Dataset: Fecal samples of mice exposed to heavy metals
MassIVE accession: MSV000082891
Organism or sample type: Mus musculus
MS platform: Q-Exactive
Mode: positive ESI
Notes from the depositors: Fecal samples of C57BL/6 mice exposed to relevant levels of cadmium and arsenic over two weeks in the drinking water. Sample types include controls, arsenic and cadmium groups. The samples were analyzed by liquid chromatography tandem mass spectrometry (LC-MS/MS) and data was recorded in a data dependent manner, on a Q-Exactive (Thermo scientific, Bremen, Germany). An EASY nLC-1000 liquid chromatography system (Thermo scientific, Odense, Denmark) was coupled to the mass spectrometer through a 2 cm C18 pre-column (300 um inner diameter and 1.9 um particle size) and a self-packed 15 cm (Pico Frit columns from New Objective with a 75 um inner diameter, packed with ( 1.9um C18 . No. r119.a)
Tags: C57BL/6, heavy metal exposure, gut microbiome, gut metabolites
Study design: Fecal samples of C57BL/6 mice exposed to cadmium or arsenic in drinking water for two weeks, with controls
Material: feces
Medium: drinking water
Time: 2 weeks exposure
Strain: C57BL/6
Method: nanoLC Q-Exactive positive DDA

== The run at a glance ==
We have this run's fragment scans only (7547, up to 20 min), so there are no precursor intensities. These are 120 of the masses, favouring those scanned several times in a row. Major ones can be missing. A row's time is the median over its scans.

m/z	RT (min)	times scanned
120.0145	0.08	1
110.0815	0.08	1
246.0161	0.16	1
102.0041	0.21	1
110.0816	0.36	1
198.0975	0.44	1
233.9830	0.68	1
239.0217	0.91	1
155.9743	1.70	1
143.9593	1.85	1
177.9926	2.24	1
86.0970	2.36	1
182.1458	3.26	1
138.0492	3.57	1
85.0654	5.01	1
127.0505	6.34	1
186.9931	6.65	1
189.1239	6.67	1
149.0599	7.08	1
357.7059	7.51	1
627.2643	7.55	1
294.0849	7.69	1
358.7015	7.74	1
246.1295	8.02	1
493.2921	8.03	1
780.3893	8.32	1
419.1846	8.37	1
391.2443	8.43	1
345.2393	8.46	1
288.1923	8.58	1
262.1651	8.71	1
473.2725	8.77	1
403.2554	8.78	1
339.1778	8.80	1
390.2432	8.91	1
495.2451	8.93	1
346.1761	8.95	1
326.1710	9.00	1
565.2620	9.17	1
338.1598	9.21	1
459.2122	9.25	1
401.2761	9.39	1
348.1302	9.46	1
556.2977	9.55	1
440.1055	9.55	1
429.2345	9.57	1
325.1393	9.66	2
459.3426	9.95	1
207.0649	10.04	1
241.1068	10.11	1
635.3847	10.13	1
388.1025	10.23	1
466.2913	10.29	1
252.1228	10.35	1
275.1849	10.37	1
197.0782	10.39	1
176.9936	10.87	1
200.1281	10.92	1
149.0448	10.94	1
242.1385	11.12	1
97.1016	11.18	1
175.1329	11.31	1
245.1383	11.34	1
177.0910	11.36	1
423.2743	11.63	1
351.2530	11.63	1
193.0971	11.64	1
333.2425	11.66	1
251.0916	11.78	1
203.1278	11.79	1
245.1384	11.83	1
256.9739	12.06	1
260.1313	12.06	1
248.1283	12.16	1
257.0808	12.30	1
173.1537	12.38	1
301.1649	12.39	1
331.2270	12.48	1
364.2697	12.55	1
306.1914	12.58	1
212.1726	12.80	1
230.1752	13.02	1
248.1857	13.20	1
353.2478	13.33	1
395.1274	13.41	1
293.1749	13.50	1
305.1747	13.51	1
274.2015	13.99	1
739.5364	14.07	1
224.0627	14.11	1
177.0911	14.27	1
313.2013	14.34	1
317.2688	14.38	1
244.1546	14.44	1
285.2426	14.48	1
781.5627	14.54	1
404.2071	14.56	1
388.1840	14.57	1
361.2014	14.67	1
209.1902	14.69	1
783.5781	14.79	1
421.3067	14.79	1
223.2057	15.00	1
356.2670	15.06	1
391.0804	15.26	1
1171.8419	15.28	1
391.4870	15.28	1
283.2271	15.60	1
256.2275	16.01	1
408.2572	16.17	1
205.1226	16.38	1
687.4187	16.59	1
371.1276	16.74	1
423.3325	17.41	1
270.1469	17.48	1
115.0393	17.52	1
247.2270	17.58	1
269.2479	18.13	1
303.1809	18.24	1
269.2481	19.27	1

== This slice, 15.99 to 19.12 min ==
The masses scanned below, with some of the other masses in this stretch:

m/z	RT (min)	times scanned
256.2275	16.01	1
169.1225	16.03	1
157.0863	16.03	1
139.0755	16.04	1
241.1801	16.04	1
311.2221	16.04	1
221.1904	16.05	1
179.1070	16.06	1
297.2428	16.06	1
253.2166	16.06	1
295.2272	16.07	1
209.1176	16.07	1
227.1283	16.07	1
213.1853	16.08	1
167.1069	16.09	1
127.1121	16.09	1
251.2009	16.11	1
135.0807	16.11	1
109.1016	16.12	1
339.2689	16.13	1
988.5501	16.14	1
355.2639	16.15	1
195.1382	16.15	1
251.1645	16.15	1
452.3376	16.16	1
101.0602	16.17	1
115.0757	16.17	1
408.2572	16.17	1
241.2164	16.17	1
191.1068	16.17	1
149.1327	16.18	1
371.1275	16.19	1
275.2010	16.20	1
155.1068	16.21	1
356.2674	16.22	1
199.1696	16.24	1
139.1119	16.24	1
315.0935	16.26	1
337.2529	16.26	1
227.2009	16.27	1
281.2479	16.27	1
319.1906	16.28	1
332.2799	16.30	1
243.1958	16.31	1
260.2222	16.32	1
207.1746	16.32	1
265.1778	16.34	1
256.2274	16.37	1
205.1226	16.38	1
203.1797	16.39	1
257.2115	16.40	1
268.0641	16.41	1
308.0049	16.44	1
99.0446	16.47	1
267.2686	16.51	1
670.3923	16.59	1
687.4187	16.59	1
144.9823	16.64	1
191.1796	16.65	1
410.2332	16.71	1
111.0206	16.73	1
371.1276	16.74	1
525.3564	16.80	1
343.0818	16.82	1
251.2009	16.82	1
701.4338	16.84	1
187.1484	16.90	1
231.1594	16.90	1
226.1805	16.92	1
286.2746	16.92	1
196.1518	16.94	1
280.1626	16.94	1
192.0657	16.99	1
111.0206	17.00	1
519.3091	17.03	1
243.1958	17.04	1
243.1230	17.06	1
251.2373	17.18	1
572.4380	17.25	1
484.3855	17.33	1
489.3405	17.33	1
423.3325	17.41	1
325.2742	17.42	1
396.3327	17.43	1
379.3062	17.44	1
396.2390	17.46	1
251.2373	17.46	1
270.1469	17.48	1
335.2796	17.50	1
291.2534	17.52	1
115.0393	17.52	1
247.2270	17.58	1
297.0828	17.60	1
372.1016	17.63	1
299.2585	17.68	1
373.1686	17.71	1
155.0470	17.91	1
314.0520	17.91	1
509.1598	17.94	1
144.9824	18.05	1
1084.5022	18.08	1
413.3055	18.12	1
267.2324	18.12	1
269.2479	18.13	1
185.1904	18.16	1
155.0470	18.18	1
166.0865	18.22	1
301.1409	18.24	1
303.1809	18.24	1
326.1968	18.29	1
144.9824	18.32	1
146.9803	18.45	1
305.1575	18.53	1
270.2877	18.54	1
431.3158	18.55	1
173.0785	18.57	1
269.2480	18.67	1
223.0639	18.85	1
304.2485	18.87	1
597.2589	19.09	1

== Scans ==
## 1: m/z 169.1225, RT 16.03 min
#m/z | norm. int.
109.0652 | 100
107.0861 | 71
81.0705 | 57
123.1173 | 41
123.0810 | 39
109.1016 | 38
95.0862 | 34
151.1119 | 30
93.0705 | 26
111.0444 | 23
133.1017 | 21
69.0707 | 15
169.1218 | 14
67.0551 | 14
The ion is C10H17O2+.
Peaks: 67.0551 = C5H7+ | 69.0707 = C5H9+ | 81.0705 = C6H9+ | 93.0705 = C7H9+ | 95.0862 = C7H11+ | 107.0861 = C8H11+ | 109.0652 = C7H9O+ | 109.1016 = C8H13+ | 111.0444 = C6H7O2+ | 123.0810 = C8H11O+ | 123.1173 = C9H15+ | 133.1017 = C10H13+ | 151.1119 = C10H15O+ | 169.1218 = C10H17O2+ precursor

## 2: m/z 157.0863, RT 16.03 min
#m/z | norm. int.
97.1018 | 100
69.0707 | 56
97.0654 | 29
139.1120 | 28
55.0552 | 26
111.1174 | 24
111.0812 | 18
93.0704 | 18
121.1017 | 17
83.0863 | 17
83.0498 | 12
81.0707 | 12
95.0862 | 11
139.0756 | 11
The ion is C8H13O3+.
Peaks: 55.0552 = C4H7+ | 69.0707 = C5H9+ | 81.0707 = C6H9+ | 83.0498 = C5H7O+ | 83.0863 = C6H11+ | 93.0704 = C7H9+ | 95.0862 = C7H11+ | 97.0654 = C6H9O+ | 111.0812 = C7H11O+ | 139.0756 = C8H11O2+

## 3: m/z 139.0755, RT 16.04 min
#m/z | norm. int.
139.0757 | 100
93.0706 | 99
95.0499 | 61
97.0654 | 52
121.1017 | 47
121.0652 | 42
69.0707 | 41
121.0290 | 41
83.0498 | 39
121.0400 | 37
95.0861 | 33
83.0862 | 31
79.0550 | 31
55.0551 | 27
Likely formula C8H10O2 ([M+H]+, ion C8H11O2+).
Peaks: 55.0551 = C4H7+ | 69.0707 = C5H9+ | 79.0550 = C6H7+ | 83.0498 = C5H7O+ | 83.0862 = C6H11+ | 93.0706 = C7H9+ | 95.0499 = C6H7O+ | 95.0861 = C7H11+ | 97.0654 = C6H9O+ | 121.0652 = C8H9O+ | 139.0757 = C8H11O2+ precursor

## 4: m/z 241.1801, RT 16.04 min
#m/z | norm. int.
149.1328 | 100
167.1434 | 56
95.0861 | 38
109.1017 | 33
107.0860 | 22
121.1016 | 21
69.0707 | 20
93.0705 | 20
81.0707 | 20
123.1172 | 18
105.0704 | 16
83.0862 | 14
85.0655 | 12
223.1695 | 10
The ion is C14H25O3+.
Peaks: 69.0707 = C5H9+ | 81.0707 = C6H9+ | 83.0862 = C6H11+ | 85.0655 = C5H9O+ | 93.0705 = C7H9+ | 95.0861 = C7H11+ | 105.0704 = C8H9+ | 107.0860 = C8H11+ | 109.1017 = C8H13+ | 121.1016 = C9H13+ | 123.1172 = C9H15+ | 149.1328 = C11H17+ | 167.1434 = C11H19O+ | 223.1695 = C14H23O2+

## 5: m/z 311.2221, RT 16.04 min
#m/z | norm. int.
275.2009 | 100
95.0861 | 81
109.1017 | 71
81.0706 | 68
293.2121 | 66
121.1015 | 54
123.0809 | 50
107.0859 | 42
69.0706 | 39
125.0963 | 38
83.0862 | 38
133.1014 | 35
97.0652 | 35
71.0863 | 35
The ion is C18H31O4+.
Peaks: 69.0706 = C5H9+ | 71.0863 = C5H11+ | 81.0706 = C6H9+ | 83.0862 = C6H11+ | 95.0861 = C7H11+ | 97.0652 = C6H9O+ | 107.0859 = C8H11+ | 109.1017 = C8H13+ | 121.1015 = C9H13+ | 123.0809 = C8H11O+ | 125.0963 = C8H13O+ | 133.1014 = C10H13+ | 275.2009 = C18H27O2+ | 293.2121 = C18H29O3+

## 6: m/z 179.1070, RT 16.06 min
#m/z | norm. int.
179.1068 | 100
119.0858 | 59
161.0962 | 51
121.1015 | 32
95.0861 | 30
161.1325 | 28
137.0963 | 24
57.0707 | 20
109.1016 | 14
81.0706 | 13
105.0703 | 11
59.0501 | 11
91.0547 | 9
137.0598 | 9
The ion is C11H15O2+.
Peaks: 57.0707 = C4H9+ | 59.0501 = C3H7O+ | 81.0706 = C6H9+ | 91.0547 = C7H7+ | 95.0861 = C7H11+ | 105.0703 = C8H9+ | 109.1016 = C8H13+ | 119.0858 = C9H11+ | 121.1015 = C9H13+ | 137.0598 = C8H9O2+ | 137.0963 = C9H13O+ | 161.0962 = C11H13O+ | 179.1068 = C11H15O2+ precursor

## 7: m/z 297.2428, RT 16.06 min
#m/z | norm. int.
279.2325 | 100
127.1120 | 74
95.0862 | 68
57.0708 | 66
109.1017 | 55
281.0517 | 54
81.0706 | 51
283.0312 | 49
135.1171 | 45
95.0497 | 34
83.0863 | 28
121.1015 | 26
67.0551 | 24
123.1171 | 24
The ion is C18H33O3+.
Peaks: 57.0708 = C4H9+ | 67.0551 = C5H7+ | 81.0706 = C6H9+ | 83.0863 = C6H11+ | 95.0497 = C6H7O+ | 95.0862 = C7H11+ | 109.1017 = C8H13+ | 121.1015 = C9H13+ | 123.1171 = C9H15+ | 127.1120 = C8H15O+ | 135.1171 = C10H15+ | 279.2325 = C18H31O2+

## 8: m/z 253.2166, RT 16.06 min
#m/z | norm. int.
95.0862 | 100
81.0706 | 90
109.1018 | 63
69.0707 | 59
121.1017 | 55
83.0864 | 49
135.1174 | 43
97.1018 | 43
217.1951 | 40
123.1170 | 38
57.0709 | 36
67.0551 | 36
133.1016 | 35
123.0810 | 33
The ion is C16H29O2+.
Peaks: 57.0709 = C4H9+ | 67.0551 = C5H7+ | 69.0707 = C5H9+ | 81.0706 = C6H9+ | 83.0864 = C6H11+ | 95.0862 = C7H11+ | 97.1018 = C7H13+ | 109.1018 = C8H13+ | 121.1017 = C9H13+ | 123.0810 = C8H11O+ | 123.1170 = C9H15+ | 133.1016 = C10H13+ | 135.1174 = C10H15+ | 217.1951 = C16H25+

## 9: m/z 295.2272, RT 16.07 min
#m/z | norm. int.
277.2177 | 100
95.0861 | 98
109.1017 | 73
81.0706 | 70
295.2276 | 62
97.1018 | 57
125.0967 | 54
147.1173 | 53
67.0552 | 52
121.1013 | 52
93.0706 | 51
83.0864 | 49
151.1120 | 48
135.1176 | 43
The ion is C18H31O3+.
Peaks: 67.0552 = C5H7+ | 81.0706 = C6H9+ | 83.0864 = C6H11+ | 93.0706 = C7H9+ | 95.0861 = C7H11+ | 97.1018 = C7H13+ | 109.1017 = C8H13+ | 121.1013 = C9H13+ | 125.0967 = C8H13O+ | 135.1176 = C10H15+ | 147.1173 = C11H15+ | 151.1120 = C10H15O+ | 277.2177 = C18H29O2+ | 295.2276 = C18H31O3+ precursor

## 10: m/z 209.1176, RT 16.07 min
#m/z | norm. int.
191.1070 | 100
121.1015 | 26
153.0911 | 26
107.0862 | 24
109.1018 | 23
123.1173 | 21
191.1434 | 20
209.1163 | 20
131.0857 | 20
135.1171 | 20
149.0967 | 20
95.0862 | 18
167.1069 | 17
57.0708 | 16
The ion is C12H17O3+.
Peaks: 57.0708 = C4H9+ | 95.0862 = C7H11+ | 107.0862 = C8H11+ | 109.1018 = C8H13+ | 121.1015 = C9H13+ | 123.1173 = C9H15+ | 131.0857 = C10H11+ | 135.1171 = C10H15+ | 149.0967 = C10H13O+ | 153.0911 = C9H13O2+ | 167.1069 = C10H15O2+ | 191.1070 = C12H15O2+ | 209.1163 = C12H17O3+ precursor

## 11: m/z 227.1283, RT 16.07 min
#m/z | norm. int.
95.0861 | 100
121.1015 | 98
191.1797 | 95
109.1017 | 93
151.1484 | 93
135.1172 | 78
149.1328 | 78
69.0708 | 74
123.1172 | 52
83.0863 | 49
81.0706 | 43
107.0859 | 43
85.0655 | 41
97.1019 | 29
Likely formula C12H18O4 ([M+H]+, ion C12H19O4+).
Peaks: 69.0708 = C5H9+ | 81.0706 = C6H9+ | 83.0863 = C6H11+ | 85.0655 = C5H9O+ | 95.0861 = C7H11+ | 97.1019 = C7H13+ | 107.0859 = C8H11+ | 109.1017 = C8H13+ | 121.1015 = C9H13+ | 123.1172 = C9H15+ | 135.1172 = C10H15+ | 149.1328 = C11H17+

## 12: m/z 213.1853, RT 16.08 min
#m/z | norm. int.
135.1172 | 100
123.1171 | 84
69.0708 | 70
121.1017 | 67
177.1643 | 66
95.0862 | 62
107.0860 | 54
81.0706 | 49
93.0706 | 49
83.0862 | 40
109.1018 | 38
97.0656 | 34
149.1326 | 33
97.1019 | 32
The ion is C13H25O2+.
Possible structures (probability): 13-Hydroxytridecanoic acid, O=C(O)CCCCCCCCCCCCO as [M+H-H2O]+ (0.04) | delta-Tridecalactone, CCCCCCCCC1CCCC(=O)O1 as [M+H]+ (0.04) | 8-hydroxytridecanoic acid, CCCCCC(O)CCCCCCC(=O)O as [M+H-H2O]+ (0.03) | not listed (0.89)
Peaks: 69.0708 = C5H9+ | 81.0706 = C6H9+ | 83.0862 = C6H11+ | 93.0706 = C7H9+ | 95.0862 = C7H11+ | 97.0656 = C6H9O+ | 97.1019 = C7H13+ | 107.0860 = C8H11+ | 109.1018 = C8H13+ | 123.1171 = C9H15+ | 135.1172 = C10H15+ | 149.1326 = C11H17+ | 177.1643 = C13H21+

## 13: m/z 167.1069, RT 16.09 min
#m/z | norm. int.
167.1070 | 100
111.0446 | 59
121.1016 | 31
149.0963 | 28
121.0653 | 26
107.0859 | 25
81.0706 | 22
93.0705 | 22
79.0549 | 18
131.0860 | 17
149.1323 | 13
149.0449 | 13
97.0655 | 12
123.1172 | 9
The ion is C10H15O2+.
Peaks: 79.0549 = C6H7+ | 81.0706 = C6H9+ | 93.0705 = C7H9+ | 97.0655 = C6H9O+ | 107.0859 = C8H11+ | 111.0446 = C6H7O2+ | 121.0653 = C8H9O+ | 121.1016 = C9H13+ | 123.1172 = C9H15+ | 131.0860 = C10H11+ | 149.0963 = C10H13O+ | 167.1070 = C10H15O2+ precursor

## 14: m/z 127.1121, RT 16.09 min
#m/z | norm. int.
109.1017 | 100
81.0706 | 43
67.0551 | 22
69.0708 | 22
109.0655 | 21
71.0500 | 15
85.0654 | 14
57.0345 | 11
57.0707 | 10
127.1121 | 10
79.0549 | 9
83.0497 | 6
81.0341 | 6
The ion is C8H15O+.
Peaks: 57.0345 = C3H5O+ | 57.0707 = C4H9+ | 67.0551 = C5H7+ | 69.0708 = C5H9+ | 71.0500 = C4H7O+ | 79.0549 = C6H7+ | 81.0706 = C6H9+ | 83.0497 = C5H7O+ | 85.0654 = C5H9O+ | 109.1017 = C8H13+ | 127.1121 = C8H15O+ precursor

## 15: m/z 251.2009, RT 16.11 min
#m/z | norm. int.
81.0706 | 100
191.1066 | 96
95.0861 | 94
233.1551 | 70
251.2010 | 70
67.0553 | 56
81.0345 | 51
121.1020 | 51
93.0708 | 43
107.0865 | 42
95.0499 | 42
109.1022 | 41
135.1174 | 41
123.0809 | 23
Likely formula C16H26O2 ([M+H]+, ion C16H27O2+).
Peaks: 67.0553 = C5H7+ | 81.0345 = C5H5O+ | 81.0706 = C6H9+ | 93.0708 = C7H9+ | 95.0499 = C6H7O+ | 95.0861 = C7H11+ | 107.0865 = C8H11+ | 109.1022 = C8H13+ | 121.1020 = C9H13+ | 123.0809 = C8H11O+ | 135.1174 = C10H15+ | 251.2010 = C16H27O2+ precursor

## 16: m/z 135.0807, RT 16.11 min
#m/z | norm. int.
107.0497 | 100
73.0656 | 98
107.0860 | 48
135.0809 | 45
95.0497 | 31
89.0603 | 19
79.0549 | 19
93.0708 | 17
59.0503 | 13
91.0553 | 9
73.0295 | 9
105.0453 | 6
The ion is C9H11O+.
Peaks: 59.0503 = C3H7O+ | 79.0549 = C6H7+ | 91.0553 = C7H7+ | 93.0708 = C7H9+ | 95.0497 = C6H7O+ | 107.0497 = C7H7O+ | 107.0860 = C8H11+ | 135.0809 = C9H11O+ precursor

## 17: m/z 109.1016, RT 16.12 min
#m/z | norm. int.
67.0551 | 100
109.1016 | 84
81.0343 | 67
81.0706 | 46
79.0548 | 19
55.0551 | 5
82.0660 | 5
The ion is C8H13+.
Peaks: 55.0551 = C4H7+ | 67.0551 = C5H7+ | 79.0548 = C6H7+ | 81.0706 = C6H9+ | 109.1016 = C8H13+ precursor

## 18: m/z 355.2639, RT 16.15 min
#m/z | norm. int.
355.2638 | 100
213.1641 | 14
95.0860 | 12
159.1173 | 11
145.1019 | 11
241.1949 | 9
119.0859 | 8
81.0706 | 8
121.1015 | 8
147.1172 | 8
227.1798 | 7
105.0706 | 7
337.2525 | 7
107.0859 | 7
The ion is C24H35O2+.
Peaks: 81.0706 = C6H9+ | 95.0860 = C7H11+ | 105.0706 = C8H9+ | 107.0859 = C8H11+ | 119.0859 = C9H11+ | 121.1015 = C9H13+ | 145.1019 = C11H13+ | 147.1172 = C11H15+ | 159.1173 = C12H15+ | 213.1641 = C16H21+ | 227.1798 = C17H23+ | 241.1949 = C18H25+ | 337.2525 = C24H33O+ | 355.2638 = C24H35O2+ precursor

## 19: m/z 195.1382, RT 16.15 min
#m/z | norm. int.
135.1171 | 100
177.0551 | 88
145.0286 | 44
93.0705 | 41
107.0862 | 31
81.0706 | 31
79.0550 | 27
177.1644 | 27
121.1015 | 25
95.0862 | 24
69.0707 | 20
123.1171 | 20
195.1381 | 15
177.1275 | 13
The ion is C12H19O2+.
Peaks: 69.0707 = C5H9+ | 79.0550 = C6H7+ | 81.0706 = C6H9+ | 93.0705 = C7H9+ | 95.0862 = C7H11+ | 107.0862 = C8H11+ | 121.1015 = C9H13+ | 123.1171 = C9H15+ | 135.1171 = C10H15+ | 177.1275 = C12H17O+ | 195.1381 = C12H19O2+ precursor

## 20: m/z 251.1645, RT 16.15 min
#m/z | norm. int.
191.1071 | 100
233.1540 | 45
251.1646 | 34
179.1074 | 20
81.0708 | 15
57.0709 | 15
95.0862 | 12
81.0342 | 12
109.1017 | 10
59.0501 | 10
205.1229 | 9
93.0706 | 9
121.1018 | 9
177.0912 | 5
The ion is C15H23O3+.
Peaks: 57.0709 = C4H9+ | 59.0501 = C3H7O+ | 81.0342 = C5H5O+ | 81.0708 = C6H9+ | 93.0706 = C7H9+ | 95.0862 = C7H11+ | 109.1017 = C8H13+ | 121.1018 = C9H13+ | 177.0912 = C11H13O2+ | 179.1074 = C11H15O2+ | 191.1071 = C12H15O2+ | 205.1229 = C13H17O2+ | 233.1540 = C15H21O2+ | 251.1646 = C15H23O3+ precursor

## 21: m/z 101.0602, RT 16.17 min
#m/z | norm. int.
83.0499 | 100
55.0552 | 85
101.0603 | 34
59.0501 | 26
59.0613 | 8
Likely formula C5H8O2 ([M+H]+, ion C5H9O2+). Likely class: Lactones.
Possible structures for C5H8O2 [M+H]+ (probability): Gamma-Valerolactone, CC1CCC(=O)O1 (0.27) | 4-ethyloxetan-2-one, CCC1CC(=O)O1 (0.04) | 5-valerolactone, O=C1CCCCO1 (0.04) | pent-2-enoic acid, CCC=CC(=O)O (0.04) | not listed (0.61)
Peaks: 55.0552 = C4H7+ | 59.0501 = C3H7O+ | 83.0499 = C5H7O+ | 101.0603 = C5H9O2+ precursor

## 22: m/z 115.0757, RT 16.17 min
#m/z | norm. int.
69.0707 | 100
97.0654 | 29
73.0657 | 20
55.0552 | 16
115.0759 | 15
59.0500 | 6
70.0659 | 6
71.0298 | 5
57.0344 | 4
Likely formula C6H10O2 ([M+H]+, ion C6H11O2+). Likely class: Lactones.
Peaks: 55.0552 = C4H7+ | 57.0344 = C3H5O+ | 59.0500 = C3H7O+ | 69.0707 = C5H9+ | 73.0657 = C4H9O+ | 97.0654 = C6H9O+ | 115.0759 = C6H11O2+ precursor

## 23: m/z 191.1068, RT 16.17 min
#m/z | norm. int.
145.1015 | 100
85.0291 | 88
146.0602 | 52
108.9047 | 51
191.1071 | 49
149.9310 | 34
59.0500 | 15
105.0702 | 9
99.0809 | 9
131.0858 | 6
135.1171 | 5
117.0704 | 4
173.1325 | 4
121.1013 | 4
The ion is C12H15O2+.
Peaks: 59.0500 = C3H7O+ | 85.0291 = C4H5O2+ | 99.0809 = C6H11O+ | 105.0702 = C8H9+ | 117.0704 = C9H9+ | 121.1013 = C9H13+ | 131.0858 = C10H11+ | 135.1171 = C10H15+ | 145.1015 = C11H13+ | 191.1071 = C12H15O2+ precursor

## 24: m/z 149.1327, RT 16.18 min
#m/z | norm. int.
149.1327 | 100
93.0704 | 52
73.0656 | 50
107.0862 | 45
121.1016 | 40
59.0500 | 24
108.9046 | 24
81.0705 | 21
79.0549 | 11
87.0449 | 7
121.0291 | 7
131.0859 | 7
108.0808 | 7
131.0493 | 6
The ion is C11H17+.
Possible structures for C11H18O [M+H-H2O]+ (probability): Nopol, CC1(C)C2CC=C(CCO)C1C2 (0.08) | 3-[(1S)-4-methylcyclohex-3-en-1-yl]but-2-en-1-ol, CC1=CCC(C(C)=CCO)CC1 (0.05) | not listed (0.87)
Peaks: 79.0549 = C6H7+ | 81.0705 = C6H9+ | 93.0704 = C7H9+ | 107.0862 = C8H11+ | 121.1016 = C9H13+ | 149.1327 = C11H17+ precursor

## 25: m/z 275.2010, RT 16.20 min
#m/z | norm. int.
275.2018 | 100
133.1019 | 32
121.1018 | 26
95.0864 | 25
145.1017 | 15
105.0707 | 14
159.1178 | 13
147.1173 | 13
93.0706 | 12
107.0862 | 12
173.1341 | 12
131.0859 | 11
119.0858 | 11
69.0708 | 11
The ion is C18H27O2+.
Peaks: 69.0708 = C5H9+ | 93.0706 = C7H9+ | 95.0864 = C7H11+ | 105.0707 = C8H9+ | 107.0862 = C8H11+ | 119.0858 = C9H11+ | 121.1018 = C9H13+ | 131.0859 = C10H11+ | 133.1019 = C10H13+ | 145.1017 = C11H13+ | 147.1173 = C11H15+ | 159.1178 = C12H15+ | 173.1341 = C13H17+ | 275.2018 = C18H27O2+ precursor

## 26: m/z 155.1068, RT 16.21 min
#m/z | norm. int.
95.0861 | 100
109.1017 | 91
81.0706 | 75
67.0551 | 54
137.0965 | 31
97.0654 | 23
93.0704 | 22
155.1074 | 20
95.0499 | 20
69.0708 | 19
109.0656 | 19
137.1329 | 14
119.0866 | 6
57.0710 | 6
Likely formula C9H14O2 ([M+H]+, ion C9H15O2+).
Possible structures for C9H14O2 [M+H]+ (probability): 5-pent-1-enyloxolan-2-one, CCCC=CC1CCC(=O)O1 (0.21) | not listed (0.79)
Peaks: 57.0710 = C4H9+ | 67.0551 = C5H7+ | 69.0708 = C5H9+ | 81.0706 = C6H9+ | 93.0704 = C7H9+ | 95.0499 = C6H7O+ | 95.0861 = C7H11+ | 97.0654 = C6H9O+ | 109.0656 = C7H9O+ | 109.1017 = C8H13+ | 119.0866 = C9H11+ | 137.0965 = C9H13O+ | 155.1074 = C9H15O2+ precursor

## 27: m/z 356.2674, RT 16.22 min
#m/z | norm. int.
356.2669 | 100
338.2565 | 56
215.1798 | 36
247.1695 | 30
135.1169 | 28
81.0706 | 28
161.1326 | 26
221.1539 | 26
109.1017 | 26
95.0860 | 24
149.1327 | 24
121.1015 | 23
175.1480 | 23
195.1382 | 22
Ion formula probably C24H35O2+. What was isolated is the M+1 isotope of that ion.

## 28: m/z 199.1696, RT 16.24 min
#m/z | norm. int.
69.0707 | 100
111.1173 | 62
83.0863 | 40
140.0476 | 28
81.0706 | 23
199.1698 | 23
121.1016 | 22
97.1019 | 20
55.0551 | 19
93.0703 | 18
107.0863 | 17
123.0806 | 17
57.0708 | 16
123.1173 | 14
The ion is C12H23O2+.
Peaks: 55.0551 = C4H7+ | 57.0708 = C4H9+ | 69.0707 = C5H9+ | 81.0706 = C6H9+ | 83.0863 = C6H11+ | 93.0703 = C7H9+ | 97.1019 = C7H13+ | 107.0863 = C8H11+ | 111.1173 = C8H15+ | 121.1016 = C9H13+ | 123.1173 = C9H15+ | 199.1698 = C12H23O2+ precursor

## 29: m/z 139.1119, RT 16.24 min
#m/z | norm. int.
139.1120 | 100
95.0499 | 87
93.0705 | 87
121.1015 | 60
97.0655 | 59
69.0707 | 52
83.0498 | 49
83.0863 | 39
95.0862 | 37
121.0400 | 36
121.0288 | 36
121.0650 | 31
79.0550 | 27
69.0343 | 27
The ion is C9H15O+.
Peaks: 69.0343 = C4H5O+ | 69.0707 = C5H9+ | 79.0550 = C6H7+ | 83.0498 = C5H7O+ | 83.0863 = C6H11+ | 93.0705 = C7H9+ | 95.0499 = C6H7O+ | 95.0862 = C7H11+ | 97.0655 = C6H9O+ | 121.1015 = C9H13+ | 139.1120 = C9H15O+ precursor

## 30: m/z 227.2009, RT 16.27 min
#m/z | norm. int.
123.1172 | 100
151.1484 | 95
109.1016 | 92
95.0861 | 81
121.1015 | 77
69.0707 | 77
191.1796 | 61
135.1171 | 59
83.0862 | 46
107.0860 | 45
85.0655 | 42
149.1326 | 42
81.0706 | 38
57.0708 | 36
Likely formula C14H26O2 ([M+H]+, ion C14H27O2+).
Peaks: 57.0708 = C4H9+ | 69.0707 = C5H9+ | 81.0706 = C6H9+ | 83.0862 = C6H11+ | 85.0655 = C5H9O+ | 95.0861 = C7H11+ | 107.0860 = C8H11+ | 109.1016 = C8H13+ | 121.1015 = C9H13+ | 123.1172 = C9H15+ | 149.1326 = C11H17+ | 151.1484 = C11H19+ | 191.1796 = C14H23+

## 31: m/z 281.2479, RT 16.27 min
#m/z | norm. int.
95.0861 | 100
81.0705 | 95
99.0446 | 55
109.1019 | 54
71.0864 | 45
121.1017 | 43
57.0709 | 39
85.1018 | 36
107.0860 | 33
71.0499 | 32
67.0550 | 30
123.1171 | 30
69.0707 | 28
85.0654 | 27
The ion is C18H33O2+.
Peaks: 57.0709 = C4H9+ | 67.0550 = C5H7+ | 69.0707 = C5H9+ | 71.0499 = C4H7O+ | 71.0864 = C5H11+ | 81.0705 = C6H9+ | 85.0654 = C5H9O+ | 85.1018 = C6H13+ | 95.0861 = C7H11+ | 99.0446 = C5H7O2+ | 107.0860 = C8H11+ | 109.1019 = C8H13+ | 121.1017 = C9H13+ | 123.1171 = C9H15+

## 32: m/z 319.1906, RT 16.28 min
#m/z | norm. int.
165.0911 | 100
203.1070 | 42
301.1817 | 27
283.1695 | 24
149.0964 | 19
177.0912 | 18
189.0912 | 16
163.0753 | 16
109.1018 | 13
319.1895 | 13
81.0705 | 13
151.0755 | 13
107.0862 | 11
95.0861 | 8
The ion is C19H27O4+.
Peaks: 81.0705 = C6H9+ | 95.0861 = C7H11+ | 107.0862 = C8H11+ | 109.1018 = C8H13+ | 149.0964 = C10H13O+ | 151.0755 = C9H11O2+ | 163.0753 = C10H11O2+ | 165.0911 = C10H13O2+ | 177.0912 = C11H13O2+ | 189.0912 = C12H13O2+ | 203.1070 = C13H15O2+ | 283.1695 = C19H23O2+ | 301.1817 = C19H25O3+ | 319.1895 = C19H27O4+ precursor

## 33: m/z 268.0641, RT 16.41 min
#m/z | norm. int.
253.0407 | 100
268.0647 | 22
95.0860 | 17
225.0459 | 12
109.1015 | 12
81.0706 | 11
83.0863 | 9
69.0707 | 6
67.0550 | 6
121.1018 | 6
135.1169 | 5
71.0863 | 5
Ranked ion formulas (unconfirmed): C12H14NO4S+ 0.86. The first would be C12H13NO4S as [M+H]+. Assuming C12H14NO4S+: fragment formulas: 121.1018 C9H13+, 95.0860 C7H11+, 83.0863 C6H11+, 81.0706 C6H9+, 69.0707 C5H9+, 67.0550 C5H7+.

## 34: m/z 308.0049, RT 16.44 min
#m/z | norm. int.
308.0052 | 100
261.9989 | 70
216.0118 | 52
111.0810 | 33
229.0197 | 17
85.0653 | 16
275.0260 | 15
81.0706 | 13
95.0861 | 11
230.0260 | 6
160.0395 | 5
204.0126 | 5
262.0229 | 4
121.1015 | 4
Likely formula C13H9NO4S2 ([M+H]+, ion C13H10NO4S2+). This scan alone may not settle the call.
Peaks: 160.0395 = C9H6NO2+ | 204.0126 = C10H6NO2S+ | 216.0118 = C11H6NO2S+ | 229.0197 = C12H7NO2S+• | 261.9989 = C12H8NO2S2+ | 275.0260 = C13H9NO4S+• | 308.0052 = C13H10NO4S2+ precursor

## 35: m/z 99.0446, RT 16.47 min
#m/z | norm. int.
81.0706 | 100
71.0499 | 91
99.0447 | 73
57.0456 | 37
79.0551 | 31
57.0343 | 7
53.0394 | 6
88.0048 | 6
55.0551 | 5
Likely formula C5H6O2 ([M+H]+, ion C5H7O2+).

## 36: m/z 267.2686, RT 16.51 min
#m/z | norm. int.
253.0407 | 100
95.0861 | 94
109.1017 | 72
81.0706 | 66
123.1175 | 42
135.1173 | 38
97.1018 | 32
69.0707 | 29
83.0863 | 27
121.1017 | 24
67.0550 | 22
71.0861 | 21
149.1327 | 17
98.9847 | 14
The ion is C18H35O+.
Peaks: 67.0550 = C5H7+ | 69.0707 = C5H9+ | 71.0861 = C5H11+ | 81.0706 = C6H9+ | 83.0863 = C6H11+ | 95.0861 = C7H11+ | 97.1018 = C7H13+ | 109.1017 = C8H13+ | 121.1017 = C9H13+ | 123.1175 = C9H15+ | 135.1173 = C10H15+

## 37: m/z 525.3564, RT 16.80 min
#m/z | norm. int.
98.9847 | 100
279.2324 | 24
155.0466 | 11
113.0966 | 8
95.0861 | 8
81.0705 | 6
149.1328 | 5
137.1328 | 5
By mass alone: 113.0966 C7H13O+, 95.0861 C7H11+, 81.0705 C6H9+.

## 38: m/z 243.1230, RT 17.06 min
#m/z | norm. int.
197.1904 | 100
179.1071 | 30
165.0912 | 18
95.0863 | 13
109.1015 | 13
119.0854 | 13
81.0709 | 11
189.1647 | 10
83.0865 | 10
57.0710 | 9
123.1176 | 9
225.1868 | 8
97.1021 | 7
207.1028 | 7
Likely formula C12H18O5 ([M+H]+, ion C12H19O5+).

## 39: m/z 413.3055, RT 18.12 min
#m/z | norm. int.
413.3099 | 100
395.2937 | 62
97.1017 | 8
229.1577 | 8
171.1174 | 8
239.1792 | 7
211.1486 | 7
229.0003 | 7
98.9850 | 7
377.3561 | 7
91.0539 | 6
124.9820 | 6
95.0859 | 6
By mass alone: 171.1174 C13H15+, 97.1017 C7H13+, 95.0859 C7H11+, 91.0539 C7H7+.

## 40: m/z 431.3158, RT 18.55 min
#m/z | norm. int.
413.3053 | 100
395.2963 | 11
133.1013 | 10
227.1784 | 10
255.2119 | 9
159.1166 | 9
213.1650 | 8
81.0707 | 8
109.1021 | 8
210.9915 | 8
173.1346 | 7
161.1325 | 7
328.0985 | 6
Tentatively CC(CCCC(CO)C(=O)O)C1CCC2C3C(O)CC4CC(O)CCC4(C)C3CC(O)C12C or a related isomer (C27H46O6, [M+H-2H2O]+).
Possible structures (probability): CC(CCCC(CO)C(=O)O)C1CCC2C3C(O)CC4CC(O)CCC4(C)C3CC(O)C12C as [M+H-2H2O]+ (0.16) | CC1=C(CCC(C)CO)OC2CC3C4CCC5CC(O)CCC5(C)C4CC(=O)C3(C)C12 as [M+H]+ (0.04) | CC(CCC(O)C(C)C(=O)O)C1CCC2C3C(O)CC4CC(O)CCC4(C)C3CC(O)C12C as [M+H-2H2O]+ (0.03) | CC(C=CCC(C)C1CCC2C3C(O)CC4CC(O)CCC4(C)C3CC(O)C12C)C(=O)O as [M+H-H2O]+ (0.03) | not listed (0.74)
Peaks: 81.0707 = C6H9+ | 109.1021 = C8H13+ | 133.1013 = C10H13+ | 159.1166 = C12H15+ | 161.1325 = C12H17+ | 213.1650 = C16H21+ | 255.2119 = C19H27+ | 395.2963 = C27H39O2+ | 413.3053 = C27H41O3+

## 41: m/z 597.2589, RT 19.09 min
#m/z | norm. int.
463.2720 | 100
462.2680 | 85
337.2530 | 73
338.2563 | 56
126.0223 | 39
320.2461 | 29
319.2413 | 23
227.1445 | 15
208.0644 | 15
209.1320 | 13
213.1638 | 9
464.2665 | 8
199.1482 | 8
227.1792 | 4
Tentatively 3-Sulfocholyltaurine, CC(CCC(=O)NCCS(=O)(=O)O)C1CCC2C3C(O)CC4CC(OS(=O)(=O)O)CCC4(C)C3CC(O)C12C or a related isomer (C26H45NO10S2, [M+H]+). What was isolated is the M+1 isotope of that ion.

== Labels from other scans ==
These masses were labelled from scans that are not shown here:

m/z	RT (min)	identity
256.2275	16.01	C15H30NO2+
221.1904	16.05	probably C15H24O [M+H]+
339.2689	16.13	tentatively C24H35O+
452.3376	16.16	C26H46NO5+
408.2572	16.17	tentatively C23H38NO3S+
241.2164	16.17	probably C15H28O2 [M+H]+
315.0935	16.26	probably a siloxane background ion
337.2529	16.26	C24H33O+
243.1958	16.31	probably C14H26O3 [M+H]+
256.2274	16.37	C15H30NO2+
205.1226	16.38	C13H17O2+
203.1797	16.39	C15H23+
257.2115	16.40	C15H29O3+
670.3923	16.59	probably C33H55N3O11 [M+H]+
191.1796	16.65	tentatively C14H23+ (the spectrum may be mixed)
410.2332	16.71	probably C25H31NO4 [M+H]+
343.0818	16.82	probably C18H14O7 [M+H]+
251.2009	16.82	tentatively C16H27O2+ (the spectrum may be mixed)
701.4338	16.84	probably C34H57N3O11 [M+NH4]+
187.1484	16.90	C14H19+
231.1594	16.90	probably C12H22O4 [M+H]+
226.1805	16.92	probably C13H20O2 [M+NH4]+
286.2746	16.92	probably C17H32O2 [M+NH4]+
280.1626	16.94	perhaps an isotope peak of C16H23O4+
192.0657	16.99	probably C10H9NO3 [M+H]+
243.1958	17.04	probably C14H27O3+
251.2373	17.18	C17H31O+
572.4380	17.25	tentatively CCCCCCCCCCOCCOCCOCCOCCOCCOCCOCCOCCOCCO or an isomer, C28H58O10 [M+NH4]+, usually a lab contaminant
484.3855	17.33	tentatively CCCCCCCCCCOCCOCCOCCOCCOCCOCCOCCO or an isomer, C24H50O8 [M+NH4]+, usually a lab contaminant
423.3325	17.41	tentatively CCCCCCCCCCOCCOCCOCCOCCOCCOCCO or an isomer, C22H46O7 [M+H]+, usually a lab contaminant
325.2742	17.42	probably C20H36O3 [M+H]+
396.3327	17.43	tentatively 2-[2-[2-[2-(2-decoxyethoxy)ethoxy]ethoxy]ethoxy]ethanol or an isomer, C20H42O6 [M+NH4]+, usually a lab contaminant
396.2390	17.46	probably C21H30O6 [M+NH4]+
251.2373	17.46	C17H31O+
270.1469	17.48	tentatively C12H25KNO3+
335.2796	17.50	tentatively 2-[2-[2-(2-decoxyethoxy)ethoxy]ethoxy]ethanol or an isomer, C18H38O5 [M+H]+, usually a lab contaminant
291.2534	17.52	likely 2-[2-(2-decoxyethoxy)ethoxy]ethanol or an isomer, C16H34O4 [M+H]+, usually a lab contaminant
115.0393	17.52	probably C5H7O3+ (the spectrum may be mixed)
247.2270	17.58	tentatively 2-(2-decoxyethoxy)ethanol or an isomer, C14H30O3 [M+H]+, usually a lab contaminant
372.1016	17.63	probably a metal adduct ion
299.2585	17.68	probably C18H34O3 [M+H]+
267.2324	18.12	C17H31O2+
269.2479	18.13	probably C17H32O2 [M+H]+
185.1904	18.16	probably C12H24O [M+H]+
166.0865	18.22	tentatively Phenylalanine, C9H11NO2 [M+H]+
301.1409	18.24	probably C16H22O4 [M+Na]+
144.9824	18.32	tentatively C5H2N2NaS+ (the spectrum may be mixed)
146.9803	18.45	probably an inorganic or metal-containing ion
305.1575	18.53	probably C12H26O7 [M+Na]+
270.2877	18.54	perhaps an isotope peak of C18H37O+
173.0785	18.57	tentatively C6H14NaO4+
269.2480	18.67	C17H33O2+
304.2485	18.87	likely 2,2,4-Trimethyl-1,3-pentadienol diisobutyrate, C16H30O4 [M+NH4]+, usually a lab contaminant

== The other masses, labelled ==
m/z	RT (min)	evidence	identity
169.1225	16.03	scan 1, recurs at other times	C10H17O2+ (perhaps background, or a peak's tail)
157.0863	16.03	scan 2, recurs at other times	C8H13O3+ (perhaps background, or a peak's tail)
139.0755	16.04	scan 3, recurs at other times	probably C8H10O2 [M+H]+ (perhaps background, or a peak's tail)
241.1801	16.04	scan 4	C14H25O3+
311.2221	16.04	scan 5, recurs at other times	C18H31O4+ (perhaps background, or a peak's tail)
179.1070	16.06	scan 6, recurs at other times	C11H15O2+ (perhaps background, or a peak's tail)
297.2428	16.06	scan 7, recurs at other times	C18H33O3+ (perhaps background, or a peak's tail)
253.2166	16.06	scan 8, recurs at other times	C16H29O2+ (perhaps background, or a peak's tail)
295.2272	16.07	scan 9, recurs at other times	C18H31O3+ (perhaps background, or a peak's tail)
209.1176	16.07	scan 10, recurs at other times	C12H17O3+ (perhaps background, or a peak's tail)
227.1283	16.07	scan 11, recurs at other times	probably C12H18O4 [M+H]+ (perhaps background, or a peak's tail)
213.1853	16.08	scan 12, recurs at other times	C13H25O2+ (perhaps background, or a peak's tail)
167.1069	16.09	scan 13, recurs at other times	C10H15O2+ (perhaps background, or a peak's tail)
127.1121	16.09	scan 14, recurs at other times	C8H15O+ (perhaps background, or a peak's tail)
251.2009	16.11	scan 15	probably C16H26O2 [M+H]+
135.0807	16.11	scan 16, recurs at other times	C9H11O+ (perhaps background, or a peak's tail)
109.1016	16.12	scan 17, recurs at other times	C8H13+ (perhaps background, or a peak's tail)
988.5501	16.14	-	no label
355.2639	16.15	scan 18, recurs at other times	C24H35O2+ (perhaps background, or a peak's tail)
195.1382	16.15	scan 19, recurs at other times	C12H19O2+ (perhaps background, or a peak's tail)
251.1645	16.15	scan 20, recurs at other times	C15H23O3+ (perhaps background, or a peak's tail)
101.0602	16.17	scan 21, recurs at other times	probably C5H8O2 [M+H]+ (perhaps background, or a peak's tail)
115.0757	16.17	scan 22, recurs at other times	probably C6H10O2 [M+H]+ (perhaps background, or a peak's tail)
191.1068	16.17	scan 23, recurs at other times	C12H15O2+ (perhaps background, or a peak's tail)
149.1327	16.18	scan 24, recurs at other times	C11H17+ (perhaps background, or a peak's tail)
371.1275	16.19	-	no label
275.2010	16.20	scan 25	C18H27O2+
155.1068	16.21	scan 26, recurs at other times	probably C9H14O2 [M+H]+ (perhaps background, or a peak's tail)
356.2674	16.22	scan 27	perhaps an isotope peak of C24H35O2+
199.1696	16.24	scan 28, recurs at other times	C12H23O2+ (perhaps background, or a peak's tail)
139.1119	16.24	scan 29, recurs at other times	C9H15O+ (perhaps background, or a peak's tail)
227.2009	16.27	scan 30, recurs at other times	probably C14H26O2 [M+H]+ (perhaps background, or a peak's tail)
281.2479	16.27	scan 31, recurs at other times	C18H33O2+ (perhaps background, or a peak's tail)
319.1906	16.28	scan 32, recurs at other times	C19H27O4+ (perhaps background, or a peak's tail)
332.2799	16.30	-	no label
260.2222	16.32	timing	probably [M+NH4]+ of the molecule that gives 243.1958 (C14H26O3)
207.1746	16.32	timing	probably [M+H-2H2O]+ of the molecule that gives 243.1958 (C14H26O3)
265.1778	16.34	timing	probably [M+Na]+ of the molecule that gives 243.1958 (C14H26O3)
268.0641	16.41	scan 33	no label
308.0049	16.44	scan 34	probably C13H9NO4S2 [M+H]+
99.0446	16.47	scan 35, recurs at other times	probably C5H6O2 [M+H]+ (perhaps background, or a peak's tail)
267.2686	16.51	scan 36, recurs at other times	C18H35O+ (perhaps background, or a peak's tail)
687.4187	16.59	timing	probably [M+NH4]+ of the molecule that gives 670.3923 (C33H55N3O11)
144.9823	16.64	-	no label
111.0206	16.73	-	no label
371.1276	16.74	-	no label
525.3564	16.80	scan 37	no label
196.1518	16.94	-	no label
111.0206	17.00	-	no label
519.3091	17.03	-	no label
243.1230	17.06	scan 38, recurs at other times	probably C12H18O5 [M+H]+ (perhaps background, or a peak's tail)
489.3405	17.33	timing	probably [M+Na]+ of the molecule that gives 484.3855 (tentatively CCCCCCCCCCOCCOCCOCCOCCOCCOCCOCCO or an isomer), usually a lab contaminant
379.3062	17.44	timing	probably [M+H]+ of the molecule that gives 396.3327 (C20H42O6), usually a lab contaminant
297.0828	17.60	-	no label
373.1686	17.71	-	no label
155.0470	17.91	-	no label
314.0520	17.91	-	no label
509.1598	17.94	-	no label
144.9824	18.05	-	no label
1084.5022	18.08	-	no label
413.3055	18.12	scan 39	no label
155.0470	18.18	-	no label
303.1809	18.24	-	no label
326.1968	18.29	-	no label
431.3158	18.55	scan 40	tentatively CC(CCCC(CO)C(=O)O)C1CCC2C3C(O)CC4CC(O)CCC4(C)C3CC(O)C12C or an isomer, C27H46O6 [M+H-2H2O]+
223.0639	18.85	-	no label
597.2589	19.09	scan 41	perhaps an isotope peak of C26H46NO10S2+

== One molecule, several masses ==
- At 16.31 min, 4 masses probably come from one molecule, C14H26O3: 243.1958 [M+H]+, 265.1778 [M+Na]+, 260.2222 [M+NH4]+ and 207.1746 [M+H-2H2O]+.
- At 16.59 min, 2 masses probably come from one molecule, C33H55N3O11: 670.3923 [M+H]+ and 687.4187 [M+NH4]+.
- At 17.33 min, 2 masses probably come from one molecule, tentatively CCCCCCCCCCOCCOCCOCCOCCOCCOCCOCCO or an isomer (C24H50O8), usually a lab contaminant: 484.3855 [M+NH4]+ and 489.3405 [M+Na]+.
- At 17.43 min, 2 masses probably come from one molecule, tentatively 2-[2-[2-[2-(2-decoxyethoxy)ethoxy]ethoxy]ethoxy]ethanol or an isomer (C20H42O6), usually a lab contaminant: 396.3327 [M+NH4]+ and 379.3062 [M+H]+.